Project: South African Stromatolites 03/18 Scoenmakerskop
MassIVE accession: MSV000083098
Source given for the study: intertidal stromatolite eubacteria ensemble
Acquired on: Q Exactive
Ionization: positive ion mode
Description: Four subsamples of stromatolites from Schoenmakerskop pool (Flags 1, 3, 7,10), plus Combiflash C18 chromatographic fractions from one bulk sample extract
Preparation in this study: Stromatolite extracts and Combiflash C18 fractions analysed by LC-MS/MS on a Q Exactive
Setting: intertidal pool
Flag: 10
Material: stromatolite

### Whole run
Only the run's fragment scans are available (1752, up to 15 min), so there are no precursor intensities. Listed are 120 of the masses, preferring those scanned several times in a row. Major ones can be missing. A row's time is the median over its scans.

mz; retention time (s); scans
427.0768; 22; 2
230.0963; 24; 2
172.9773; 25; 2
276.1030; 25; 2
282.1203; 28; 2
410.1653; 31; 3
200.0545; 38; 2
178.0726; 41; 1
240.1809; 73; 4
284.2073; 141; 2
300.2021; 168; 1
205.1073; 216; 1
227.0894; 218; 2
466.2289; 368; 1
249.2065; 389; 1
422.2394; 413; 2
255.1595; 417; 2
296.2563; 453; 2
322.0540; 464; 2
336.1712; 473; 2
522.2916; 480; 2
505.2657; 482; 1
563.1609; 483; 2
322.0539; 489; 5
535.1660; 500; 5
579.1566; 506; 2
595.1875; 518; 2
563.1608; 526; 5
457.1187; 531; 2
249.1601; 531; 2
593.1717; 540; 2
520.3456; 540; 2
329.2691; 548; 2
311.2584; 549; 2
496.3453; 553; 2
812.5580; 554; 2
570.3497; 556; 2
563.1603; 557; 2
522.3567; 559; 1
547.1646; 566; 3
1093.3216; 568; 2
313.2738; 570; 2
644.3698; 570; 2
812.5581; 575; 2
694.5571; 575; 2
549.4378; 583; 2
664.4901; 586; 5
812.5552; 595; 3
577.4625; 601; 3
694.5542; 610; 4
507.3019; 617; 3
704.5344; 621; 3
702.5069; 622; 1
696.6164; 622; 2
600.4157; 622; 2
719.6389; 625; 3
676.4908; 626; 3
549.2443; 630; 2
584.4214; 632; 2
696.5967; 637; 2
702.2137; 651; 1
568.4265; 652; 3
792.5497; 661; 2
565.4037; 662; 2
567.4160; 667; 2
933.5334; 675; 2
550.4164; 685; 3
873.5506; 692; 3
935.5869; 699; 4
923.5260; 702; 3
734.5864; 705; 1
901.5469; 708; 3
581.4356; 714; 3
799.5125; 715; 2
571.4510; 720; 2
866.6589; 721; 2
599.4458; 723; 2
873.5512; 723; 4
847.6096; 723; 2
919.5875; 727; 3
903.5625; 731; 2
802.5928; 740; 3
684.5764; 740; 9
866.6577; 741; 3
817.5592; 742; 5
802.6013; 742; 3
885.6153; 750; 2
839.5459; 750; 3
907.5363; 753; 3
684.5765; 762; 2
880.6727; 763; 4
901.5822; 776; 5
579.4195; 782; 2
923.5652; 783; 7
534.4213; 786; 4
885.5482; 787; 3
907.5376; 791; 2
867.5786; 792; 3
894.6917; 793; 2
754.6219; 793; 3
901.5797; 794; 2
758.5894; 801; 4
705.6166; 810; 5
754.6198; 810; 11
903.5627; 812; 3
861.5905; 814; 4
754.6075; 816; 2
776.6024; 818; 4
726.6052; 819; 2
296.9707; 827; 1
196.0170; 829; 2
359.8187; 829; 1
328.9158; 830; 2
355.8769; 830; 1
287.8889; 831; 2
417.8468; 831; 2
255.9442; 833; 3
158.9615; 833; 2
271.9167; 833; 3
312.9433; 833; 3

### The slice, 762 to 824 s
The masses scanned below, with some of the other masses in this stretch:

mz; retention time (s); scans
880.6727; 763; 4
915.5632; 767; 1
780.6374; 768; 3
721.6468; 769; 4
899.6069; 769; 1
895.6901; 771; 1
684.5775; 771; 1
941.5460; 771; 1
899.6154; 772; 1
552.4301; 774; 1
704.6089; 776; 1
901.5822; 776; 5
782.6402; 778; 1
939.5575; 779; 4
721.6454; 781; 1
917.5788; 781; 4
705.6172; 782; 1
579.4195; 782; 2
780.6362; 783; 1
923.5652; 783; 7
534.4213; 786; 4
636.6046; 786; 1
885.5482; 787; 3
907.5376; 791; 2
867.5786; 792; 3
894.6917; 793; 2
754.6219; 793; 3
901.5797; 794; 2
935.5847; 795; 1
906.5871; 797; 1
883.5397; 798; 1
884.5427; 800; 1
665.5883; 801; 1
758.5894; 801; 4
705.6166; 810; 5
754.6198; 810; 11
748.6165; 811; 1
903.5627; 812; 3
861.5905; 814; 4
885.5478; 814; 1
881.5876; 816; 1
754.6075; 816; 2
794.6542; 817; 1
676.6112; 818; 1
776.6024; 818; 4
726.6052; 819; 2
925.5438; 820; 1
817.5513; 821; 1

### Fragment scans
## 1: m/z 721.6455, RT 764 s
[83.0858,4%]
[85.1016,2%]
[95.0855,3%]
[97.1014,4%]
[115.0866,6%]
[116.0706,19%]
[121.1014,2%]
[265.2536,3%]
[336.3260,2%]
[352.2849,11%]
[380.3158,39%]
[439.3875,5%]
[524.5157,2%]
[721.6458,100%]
Low-mass fragments fit 121.1014 C9H13+, 116.0706 C5H10NO2+, 115.0866 C5H11N2O+, 97.1014 C7H13+, 95.0855 C7H11+, 85.1016 C6H13+, 83.0858 C6H11+. Candidate ion formulas, none certain: C44H85N2O5+ 0.37.

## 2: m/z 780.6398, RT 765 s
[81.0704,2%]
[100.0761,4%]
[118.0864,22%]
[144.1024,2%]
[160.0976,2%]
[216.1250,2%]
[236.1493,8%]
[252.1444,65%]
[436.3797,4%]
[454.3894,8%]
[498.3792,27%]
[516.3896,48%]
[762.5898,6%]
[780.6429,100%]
Low-mass fragments fit 118.0864 C5H12NO2+, 100.0761 C5H10NO+.

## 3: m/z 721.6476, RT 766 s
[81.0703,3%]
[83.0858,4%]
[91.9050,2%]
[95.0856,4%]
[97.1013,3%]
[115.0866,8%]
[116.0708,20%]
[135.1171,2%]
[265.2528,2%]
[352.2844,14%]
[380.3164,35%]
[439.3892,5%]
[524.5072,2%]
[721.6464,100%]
Low-mass fragments fit 135.1171 C10H15+, 116.0708 C5H10NO2+, 115.0866 C5H11N2O+, 97.1013 C7H13+, 95.0856 C7H11+, 83.0858 C6H11+, 81.0703 C6H9+. Candidate ion formulas, none certain: C44H85N2O5+ 0.21.

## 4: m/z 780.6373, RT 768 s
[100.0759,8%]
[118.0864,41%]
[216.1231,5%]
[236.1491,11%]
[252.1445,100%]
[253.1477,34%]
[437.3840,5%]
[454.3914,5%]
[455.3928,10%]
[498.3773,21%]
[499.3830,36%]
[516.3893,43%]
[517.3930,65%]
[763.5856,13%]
Low-mass fragments fit 118.0864 C5H12NO2+, 100.0759 C5H10NO+.

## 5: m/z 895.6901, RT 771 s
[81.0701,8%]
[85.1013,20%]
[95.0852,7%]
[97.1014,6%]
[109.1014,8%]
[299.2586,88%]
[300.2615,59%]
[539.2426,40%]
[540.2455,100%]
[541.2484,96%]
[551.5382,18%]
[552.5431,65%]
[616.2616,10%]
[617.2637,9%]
Low-mass fragments fit 109.1014 C8H13+, 97.1014 C7H13+, 95.0852 C7H11+, 85.1013 C6H13+, 81.0701 C6H9+.

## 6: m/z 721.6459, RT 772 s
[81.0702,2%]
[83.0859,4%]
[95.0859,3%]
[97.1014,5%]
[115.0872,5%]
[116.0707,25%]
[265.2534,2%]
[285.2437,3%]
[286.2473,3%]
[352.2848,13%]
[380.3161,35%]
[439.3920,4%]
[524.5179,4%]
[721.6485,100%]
Low-mass fragments fit 116.0707 C5H10NO2+, 115.0872 C5H11N2O+, 97.1014 C7H13+, 95.0859 C7H11+, 83.0859 C6H11+, 81.0702 C6H9+. Candidate ion formulas, none certain: C44H85N2O5+ 0.37.

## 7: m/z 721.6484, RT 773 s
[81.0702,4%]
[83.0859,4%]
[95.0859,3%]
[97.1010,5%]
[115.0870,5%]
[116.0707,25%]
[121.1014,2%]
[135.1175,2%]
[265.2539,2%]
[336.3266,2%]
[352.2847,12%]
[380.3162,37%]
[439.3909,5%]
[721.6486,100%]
Low-mass fragments fit 121.1014 C9H13+, 116.0707 C5H10NO2+, 115.0870 C5H11N2O+, 97.1010 C7H13+, 95.0859 C7H11+, 83.0859 C6H11+, 81.0702 C6H9+. Candidate ion formulas, none certain: C44H85N2O5+ 0.12.

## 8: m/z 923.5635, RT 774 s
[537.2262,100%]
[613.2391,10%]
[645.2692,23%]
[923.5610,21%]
Ion C56H76N4NaO6+, likely [M+Na]+ of C56H76N4O6; structure open. Estimated probability 0.83. Likely class: Tetrapyrroles and derivatives. This ion alone may not settle the call.

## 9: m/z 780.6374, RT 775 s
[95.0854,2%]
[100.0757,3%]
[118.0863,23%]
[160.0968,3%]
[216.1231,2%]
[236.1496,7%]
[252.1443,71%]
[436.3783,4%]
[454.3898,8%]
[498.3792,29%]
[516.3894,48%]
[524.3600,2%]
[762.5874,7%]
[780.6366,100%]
Ion formula probably C46H86NO8+. Estimated probability 0.62.
Peak assignments:
- 100.0757 C5H10NO+
- 118.0863 C5H12NO2+
- 236.1496 C10H22NO5+
- 252.1443 C10H22NO6+
- 436.3783 C27H50NO3+
- 454.3898 C27H52NO4+
- 498.3792 C28H52NO6+
- 516.3894 C28H54NO7+
- 780.6366 C46H86NO8+ (precursor)

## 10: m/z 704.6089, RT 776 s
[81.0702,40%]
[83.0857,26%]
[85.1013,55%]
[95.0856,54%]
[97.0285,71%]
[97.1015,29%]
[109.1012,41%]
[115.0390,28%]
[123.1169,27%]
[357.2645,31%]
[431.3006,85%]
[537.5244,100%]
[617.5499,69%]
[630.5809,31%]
[M+NH4]+ of C40H78O8; a weak lead is CCCCCCC(C)CCCCCCCCCOCC(COC1C(O)C(O)C(O)C1O)OC(=O)CCCCCCCCCCC(C)CC or something close to it. Estimated probability 0.51.
Peak assignments:
- 81.0702 C6H9+
- 83.0857 C6H11+
- 85.1013 C6H13+
- 95.0856 C7H11+
- 97.0285 C5H5O2+
- 97.1015 C7H13+
- 109.1012 C8H13+
- 115.0390 C5H7O3+
- 123.1169 C9H15+
- 357.2645 C20H37O5+
- 537.5244 C35H69O3+

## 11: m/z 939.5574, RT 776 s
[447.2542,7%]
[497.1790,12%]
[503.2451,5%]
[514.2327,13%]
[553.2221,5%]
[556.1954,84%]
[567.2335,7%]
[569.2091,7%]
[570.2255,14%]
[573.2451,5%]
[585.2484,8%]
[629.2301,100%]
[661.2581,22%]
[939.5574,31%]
Ion formula probably C56H76N4NaO7+. This ion alone may not settle the call. Estimated probability 0.60.
Peak assignments:
- 567.2335 C33H36NaO7+
- 939.5574 C56H76N4NaO7+ (precursor)

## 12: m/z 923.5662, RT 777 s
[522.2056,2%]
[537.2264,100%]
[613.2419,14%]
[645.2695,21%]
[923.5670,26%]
Ion C56H76N4NaO6+, likely [M+Na]+ of C56H76N4O6; structure open. Estimated probability 0.87. Likely class: Tetrapyrroles and derivatives. This ion alone may not settle the call.
Peak assignments:
- 613.2419 C35H34N4NaO5+
- 923.5670 C56H76N4NaO6+ (precursor)

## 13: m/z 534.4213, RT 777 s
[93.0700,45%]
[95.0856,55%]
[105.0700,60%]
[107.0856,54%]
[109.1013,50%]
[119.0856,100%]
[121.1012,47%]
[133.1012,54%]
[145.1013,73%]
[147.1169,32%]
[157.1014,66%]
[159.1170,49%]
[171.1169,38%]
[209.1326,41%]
Low-mass fragments fit 171.1169 C13H15+, 159.1170 C12H15+, 157.1014 C12H13+, 147.1169 C11H15+, 145.1013 C11H13+, 133.1012 C10H13+, 121.1012 C9H13+, 119.0856 C9H11+, 109.1013 C8H13+, 107.0856 C8H11+, 105.0700 C8H9+, 95.0856 C7H11+, 93.0700 C7H9+.

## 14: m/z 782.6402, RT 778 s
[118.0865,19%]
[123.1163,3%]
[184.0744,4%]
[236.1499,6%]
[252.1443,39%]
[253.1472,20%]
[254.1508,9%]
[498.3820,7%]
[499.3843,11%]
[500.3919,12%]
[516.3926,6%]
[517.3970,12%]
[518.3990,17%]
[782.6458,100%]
Low-mass fragments fit 123.1163 C9H15+, 118.0865 C5H12NO2+.

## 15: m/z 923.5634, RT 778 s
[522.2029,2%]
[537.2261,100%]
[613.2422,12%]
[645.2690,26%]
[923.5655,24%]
Ion formula probably C56H76N4NaO6+. This ion alone may not settle the call. Estimated probability 0.60.
Peak assignments:
- 613.2422 C35H34N4NaO5+
- 923.5655 C56H76N4NaO6+ (precursor)

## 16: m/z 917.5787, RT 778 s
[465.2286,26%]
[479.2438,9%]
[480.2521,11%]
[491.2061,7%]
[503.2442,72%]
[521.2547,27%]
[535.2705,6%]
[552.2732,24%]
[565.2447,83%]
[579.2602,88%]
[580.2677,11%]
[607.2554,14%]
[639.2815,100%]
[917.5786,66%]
Ion formula probably C56H77N4O7+. Estimated probability 0.54.
Peak assignments:
- 565.2447 C33H33N4O5+
- 579.2602 C34H35N4O5+
- 580.2677 C36H38NO6+
- 607.2554 C35H35N4O6+
- 639.2815 C36H39N4O7+
- 917.5786 C56H77N4O7+ (precursor)
Chance of each structure for C56H76N4O7 [M+H]+:
- C=Cc1c(C)c2cc3nc(c4c5nc(cc6[nH]c(cc1[nH]2)c(C)c6CC)C(C)=C5C(=O)OC4(OC)C(=O)OC)C(CCC(=O)OCC=C(C)CCCC(C)CCCC(C)CCCC(C)C)C3C (0.27)
- C=Cc1c2[nH]c(c1C)C=C1N=C(C(=C(O)C(=O)OC)C3=NC(=CC4=NC(=C2)C(C)=C4CC)C(C)=C3C(=O)OC)C(CCC(=O)OCC=C(C)CCCC(C)CCCC(C)CCCC(C)C)C1C (0.04)
- none of these (0.69)

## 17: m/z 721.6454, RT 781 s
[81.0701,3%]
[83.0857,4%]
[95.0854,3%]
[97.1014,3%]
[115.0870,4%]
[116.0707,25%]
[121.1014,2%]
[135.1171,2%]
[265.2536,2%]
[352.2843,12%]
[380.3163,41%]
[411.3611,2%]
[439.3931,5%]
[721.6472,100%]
Low-mass fragments fit 135.1171 C10H15+, 121.1014 C9H13+, 116.0707 C5H10NO2+, 115.0870 C5H11N2O+, 97.1014 C7H13+, 95.0854 C7H11+, 83.0857 C6H11+, 81.0701 C6H9+. Candidate ion formulas, none certain: C44H85N2O5+ 0.32.

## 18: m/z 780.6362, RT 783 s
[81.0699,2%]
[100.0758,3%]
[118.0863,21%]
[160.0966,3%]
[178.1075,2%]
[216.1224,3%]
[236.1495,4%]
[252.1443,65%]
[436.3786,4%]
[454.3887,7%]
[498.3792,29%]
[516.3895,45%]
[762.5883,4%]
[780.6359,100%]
Ion formula probably C46H86NO8+. Estimated probability 0.62.
Peak assignments:
- 100.0758 C5H10NO+
- 118.0863 C5H12NO2+
- 160.0966 C7H14NO3+
- 216.1224 C10H18NO4+
- 236.1495 C10H22NO5+
- 252.1443 C10H22NO6+
- 436.3786 C27H50NO3+
- 454.3887 C27H52NO4+
- 498.3792 C28H52NO6+
- 516.3895 C28H54NO7+
- 780.6359 C46H86NO8+ (precursor)

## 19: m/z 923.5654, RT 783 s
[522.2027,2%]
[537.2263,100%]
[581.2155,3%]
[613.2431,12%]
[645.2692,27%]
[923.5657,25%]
Ion C56H76N4NaO6+, likely [M+Na]+ of C56H76N4O6; structure open. Estimated probability 0.86. Likely class: Tetrapyrroles and derivatives. This ion alone may not settle the call.
Peak assignments:
- 613.2431 C35H34N4NaO5+
- 923.5657 C56H76N4NaO6+ (precursor)

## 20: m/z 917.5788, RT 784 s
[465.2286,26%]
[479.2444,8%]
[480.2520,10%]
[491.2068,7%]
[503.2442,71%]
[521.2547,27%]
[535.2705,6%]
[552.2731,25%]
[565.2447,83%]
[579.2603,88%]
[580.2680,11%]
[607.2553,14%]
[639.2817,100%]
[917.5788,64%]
Ion formula probably C56H77N4O7+. Estimated probability 0.54.
Peak assignments:
- 565.2447 C33H33N4O5+
- 579.2603 C34H35N4O5+
- 580.2680 C36H38NO6+
- 607.2553 C35H35N4O6+
- 639.2817 C36H39N4O7+
- 917.5788 C56H77N4O7+ (precursor)
Chance of each structure for C56H76N4O7 [M+H]+:
- C=Cc1c(C)c2cc3nc(c4c5nc(cc6[nH]c(cc1[nH]2)c(C)c6CC)C(C)=C5C(=O)OC4(OC)C(=O)OC)C(CCC(=O)OCC=C(C)CCCC(C)CCCC(C)CCCC(C)C)C3C (0.27)
- C=Cc1c2[nH]c(c1C)C=C1N=C(C(=C(O)C(=O)OC)C3=NC(=CC4=NC(=C2)C(C)=C4CC)C(C)=C3C(=O)OC)C(CCC(=O)OCC=C(C)CCCC(C)CCCC(C)CCCC(C)C)C1C (0.04)
- none of these (0.69)

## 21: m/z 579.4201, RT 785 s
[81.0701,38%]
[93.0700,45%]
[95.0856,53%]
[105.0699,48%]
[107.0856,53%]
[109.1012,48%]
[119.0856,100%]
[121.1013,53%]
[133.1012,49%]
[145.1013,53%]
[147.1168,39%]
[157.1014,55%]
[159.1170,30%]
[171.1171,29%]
Candidate ion formulas, none certain: C41H55O2+ 0.82. Top candidate: [M+H]+ of C41H54O2. Under C41H55O2+: peaks explained: 171.1171 C13H15+, 159.1170 C12H15+, 157.1014 C12H13+, 147.1168 C11H15+, 145.1013 C11H13+, 133.1012 C10H13+, 121.1013 C9H13+, 119.0856 C9H11+, 109.1012 C8H13+, 107.0856 C8H11+, 105.0699 C8H9+, 95.0856 C7H11+, 93.0700 C7H9+, 81.0701 C6H9+.

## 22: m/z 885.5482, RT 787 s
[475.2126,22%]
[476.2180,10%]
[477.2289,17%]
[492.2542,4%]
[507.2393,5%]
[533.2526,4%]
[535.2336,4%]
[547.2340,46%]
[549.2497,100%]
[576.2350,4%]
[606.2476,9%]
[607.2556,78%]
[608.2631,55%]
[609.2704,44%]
Ion formula probably C45H83NaO13P+. The call may need more than this one scan.

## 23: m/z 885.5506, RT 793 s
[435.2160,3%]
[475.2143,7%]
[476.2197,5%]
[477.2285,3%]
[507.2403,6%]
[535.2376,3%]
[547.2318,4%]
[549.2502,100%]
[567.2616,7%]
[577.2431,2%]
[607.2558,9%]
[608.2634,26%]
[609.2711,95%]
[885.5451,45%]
[M+H]+ of C55H72N4O6; a weak lead is Pheophytin-b, C=Cc1c(C)c2cc3nc(c4c5[nH]c(cc6nc(cc1[nH]2)C(C=O)=C6CC)c(C)c5C(=O)C4C(=O)OC)C(CCC(=O)OCC=C(C)CCCC(C)CCCC(C)CCCC(C)C)C3C or something close to it. Estimated probability 0.53. Likely class: Tetrapyrroles and derivatives. A better scan would help confirm this.
Peak assignments:
- 476.2197 C27H30N3O5+
- 507.2403 C31H31N4O3+
- 549.2502 C33H33N4O4+
- 567.2616 C33H35N4O5+
- 607.2558 C35H35N4O6+
- 608.2634 C35H36N4O6+•
- 609.2711 C35H37N4O6+
- 885.5451 C55H73N4O6+ (precursor)

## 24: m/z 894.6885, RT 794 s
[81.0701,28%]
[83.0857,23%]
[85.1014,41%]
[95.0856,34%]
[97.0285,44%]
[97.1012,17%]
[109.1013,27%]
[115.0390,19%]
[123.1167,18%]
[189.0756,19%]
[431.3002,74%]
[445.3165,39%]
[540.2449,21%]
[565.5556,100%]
Low-mass fragments fit 123.1167 C9H15+, 115.0390 C5H7O3+, 109.1013 C8H13+, 97.1012 C7H13+, 97.0285 C5H5O2+, 95.0856 C7H11+, 85.1014 C6H13+, 83.0857 C6H11+, 81.0701 C6H9+.

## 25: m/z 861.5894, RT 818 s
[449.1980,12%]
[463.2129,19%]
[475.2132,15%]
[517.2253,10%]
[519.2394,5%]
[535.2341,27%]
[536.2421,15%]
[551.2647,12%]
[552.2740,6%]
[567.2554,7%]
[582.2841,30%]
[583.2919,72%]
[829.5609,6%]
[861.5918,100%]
Ion formula probably C54H77N4O5+. Estimated probability 0.57.
Peak assignments:
- 449.1980 C28H25N4O2+
- 463.2129 C29H27N4O2+
- 475.2132 C30H27N4O2+
- 517.2253 C34H31NO4+•
- 519.2394 C32H31N4O3+
- 535.2341 C32H31N4O4+
- 551.2647 C33H35N4O4+
- 552.2740 C35H38NO5+
- 582.2841 C34H38N4O5+•
- 583.2919 C34H39N4O5+
- 829.5609 C53H73N4O4+
- 861.5918 C54H77N4O5+ (precursor)
Chance of each structure for C54H76N4O5 [M+H]+:
- CCc1c(C)c2[nH]c1=Cc1[nH]c3c(c1C)C(=O)C(C(=O)OC)C3=C1NC(=Cc3[nH]c(c(C)c3C)C=2)C(C)C1CCC(=O)OCC=C(C)CCCC(C)CCCC(C)CCCC(C)C (0.04)
- CCC1c2cc3cc4c([nH]3)c(c3nc(cc5[nH]c(cc(n2)C1C)c(C(C)=O)c5C)C(C)C3CCC(=O)OCC=C(C)CCCC(C)CCCC(C)CCCC(C)C)C(C(=O)OC)C4 (0.03)
- C=Cc1c2[nH]c(c1C)C=C1NC(C3=c4[nH]c(c(C)c4=C(O)C3C(=O)OC)C=c3[nH]c(c(C)c3CC)=C2)C(CCC(=O)OCC=C(C)CCCC(C)CCCC(C)CCCCC)C1C (0.03)
- none of these (0.90)

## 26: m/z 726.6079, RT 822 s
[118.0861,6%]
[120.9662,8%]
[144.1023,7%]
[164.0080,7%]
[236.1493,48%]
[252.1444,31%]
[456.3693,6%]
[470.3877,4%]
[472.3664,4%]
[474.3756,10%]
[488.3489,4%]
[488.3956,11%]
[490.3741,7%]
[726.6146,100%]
Low-mass fragments fit 144.1023 C7H14NO2+, 118.0861 C5H12NO2+.

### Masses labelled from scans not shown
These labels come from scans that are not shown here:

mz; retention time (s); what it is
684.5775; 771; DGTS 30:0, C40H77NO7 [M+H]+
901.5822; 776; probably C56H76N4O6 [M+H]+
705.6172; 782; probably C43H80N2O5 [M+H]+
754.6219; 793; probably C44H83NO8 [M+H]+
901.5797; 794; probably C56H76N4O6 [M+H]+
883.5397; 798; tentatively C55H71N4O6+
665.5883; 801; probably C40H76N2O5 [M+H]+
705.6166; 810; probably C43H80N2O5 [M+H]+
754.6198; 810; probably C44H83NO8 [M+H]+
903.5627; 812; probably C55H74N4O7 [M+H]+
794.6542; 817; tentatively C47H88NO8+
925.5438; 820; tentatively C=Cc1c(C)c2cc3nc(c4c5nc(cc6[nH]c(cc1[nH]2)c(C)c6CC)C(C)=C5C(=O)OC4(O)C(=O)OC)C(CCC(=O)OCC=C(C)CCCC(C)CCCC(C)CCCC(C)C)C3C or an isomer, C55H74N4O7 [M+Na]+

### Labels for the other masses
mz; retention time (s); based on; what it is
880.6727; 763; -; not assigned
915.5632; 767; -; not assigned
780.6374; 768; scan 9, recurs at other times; tentatively C46H86NO8+ (perhaps background, or a peak's tail)
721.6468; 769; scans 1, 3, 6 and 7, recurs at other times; not assigned (perhaps background, or a peak's tail)
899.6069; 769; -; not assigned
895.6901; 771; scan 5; not assigned
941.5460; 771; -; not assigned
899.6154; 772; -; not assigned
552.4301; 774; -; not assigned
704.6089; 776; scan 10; tentatively CCCCCCC(C)CCCCCCCCCOCC(COC1C(O)C(O)C(O)C1O)OC(=O)CCCCCCCCCCC(C)CC or an isomer, C40H78O8 [M+NH4]+
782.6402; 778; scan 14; not assigned
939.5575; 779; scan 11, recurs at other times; tentatively C56H76N4NaO7+ (perhaps background, or a peak's tail)
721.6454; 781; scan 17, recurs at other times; not assigned (perhaps background, or a peak's tail)
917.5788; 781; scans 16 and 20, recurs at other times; tentatively C56H77N4O7+ (perhaps background, or a peak's tail)
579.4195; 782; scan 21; not assigned
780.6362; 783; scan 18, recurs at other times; tentatively C46H86NO8+ (perhaps background, or a peak's tail)
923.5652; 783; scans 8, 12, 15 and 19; probably C56H76N4O6 [M+Na]+
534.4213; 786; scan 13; not assigned
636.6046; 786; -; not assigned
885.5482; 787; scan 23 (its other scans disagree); tentatively Pheophytin-b or an isomer, C55H72N4O6 [M+H]+
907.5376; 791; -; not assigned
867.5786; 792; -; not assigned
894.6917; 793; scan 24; not assigned
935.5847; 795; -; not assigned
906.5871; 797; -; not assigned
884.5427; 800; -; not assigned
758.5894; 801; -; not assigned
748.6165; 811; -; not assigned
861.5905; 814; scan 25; tentatively C54H77N4O5+
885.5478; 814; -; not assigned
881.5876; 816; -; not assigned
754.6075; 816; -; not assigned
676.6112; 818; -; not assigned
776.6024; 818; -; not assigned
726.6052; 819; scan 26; not assigned
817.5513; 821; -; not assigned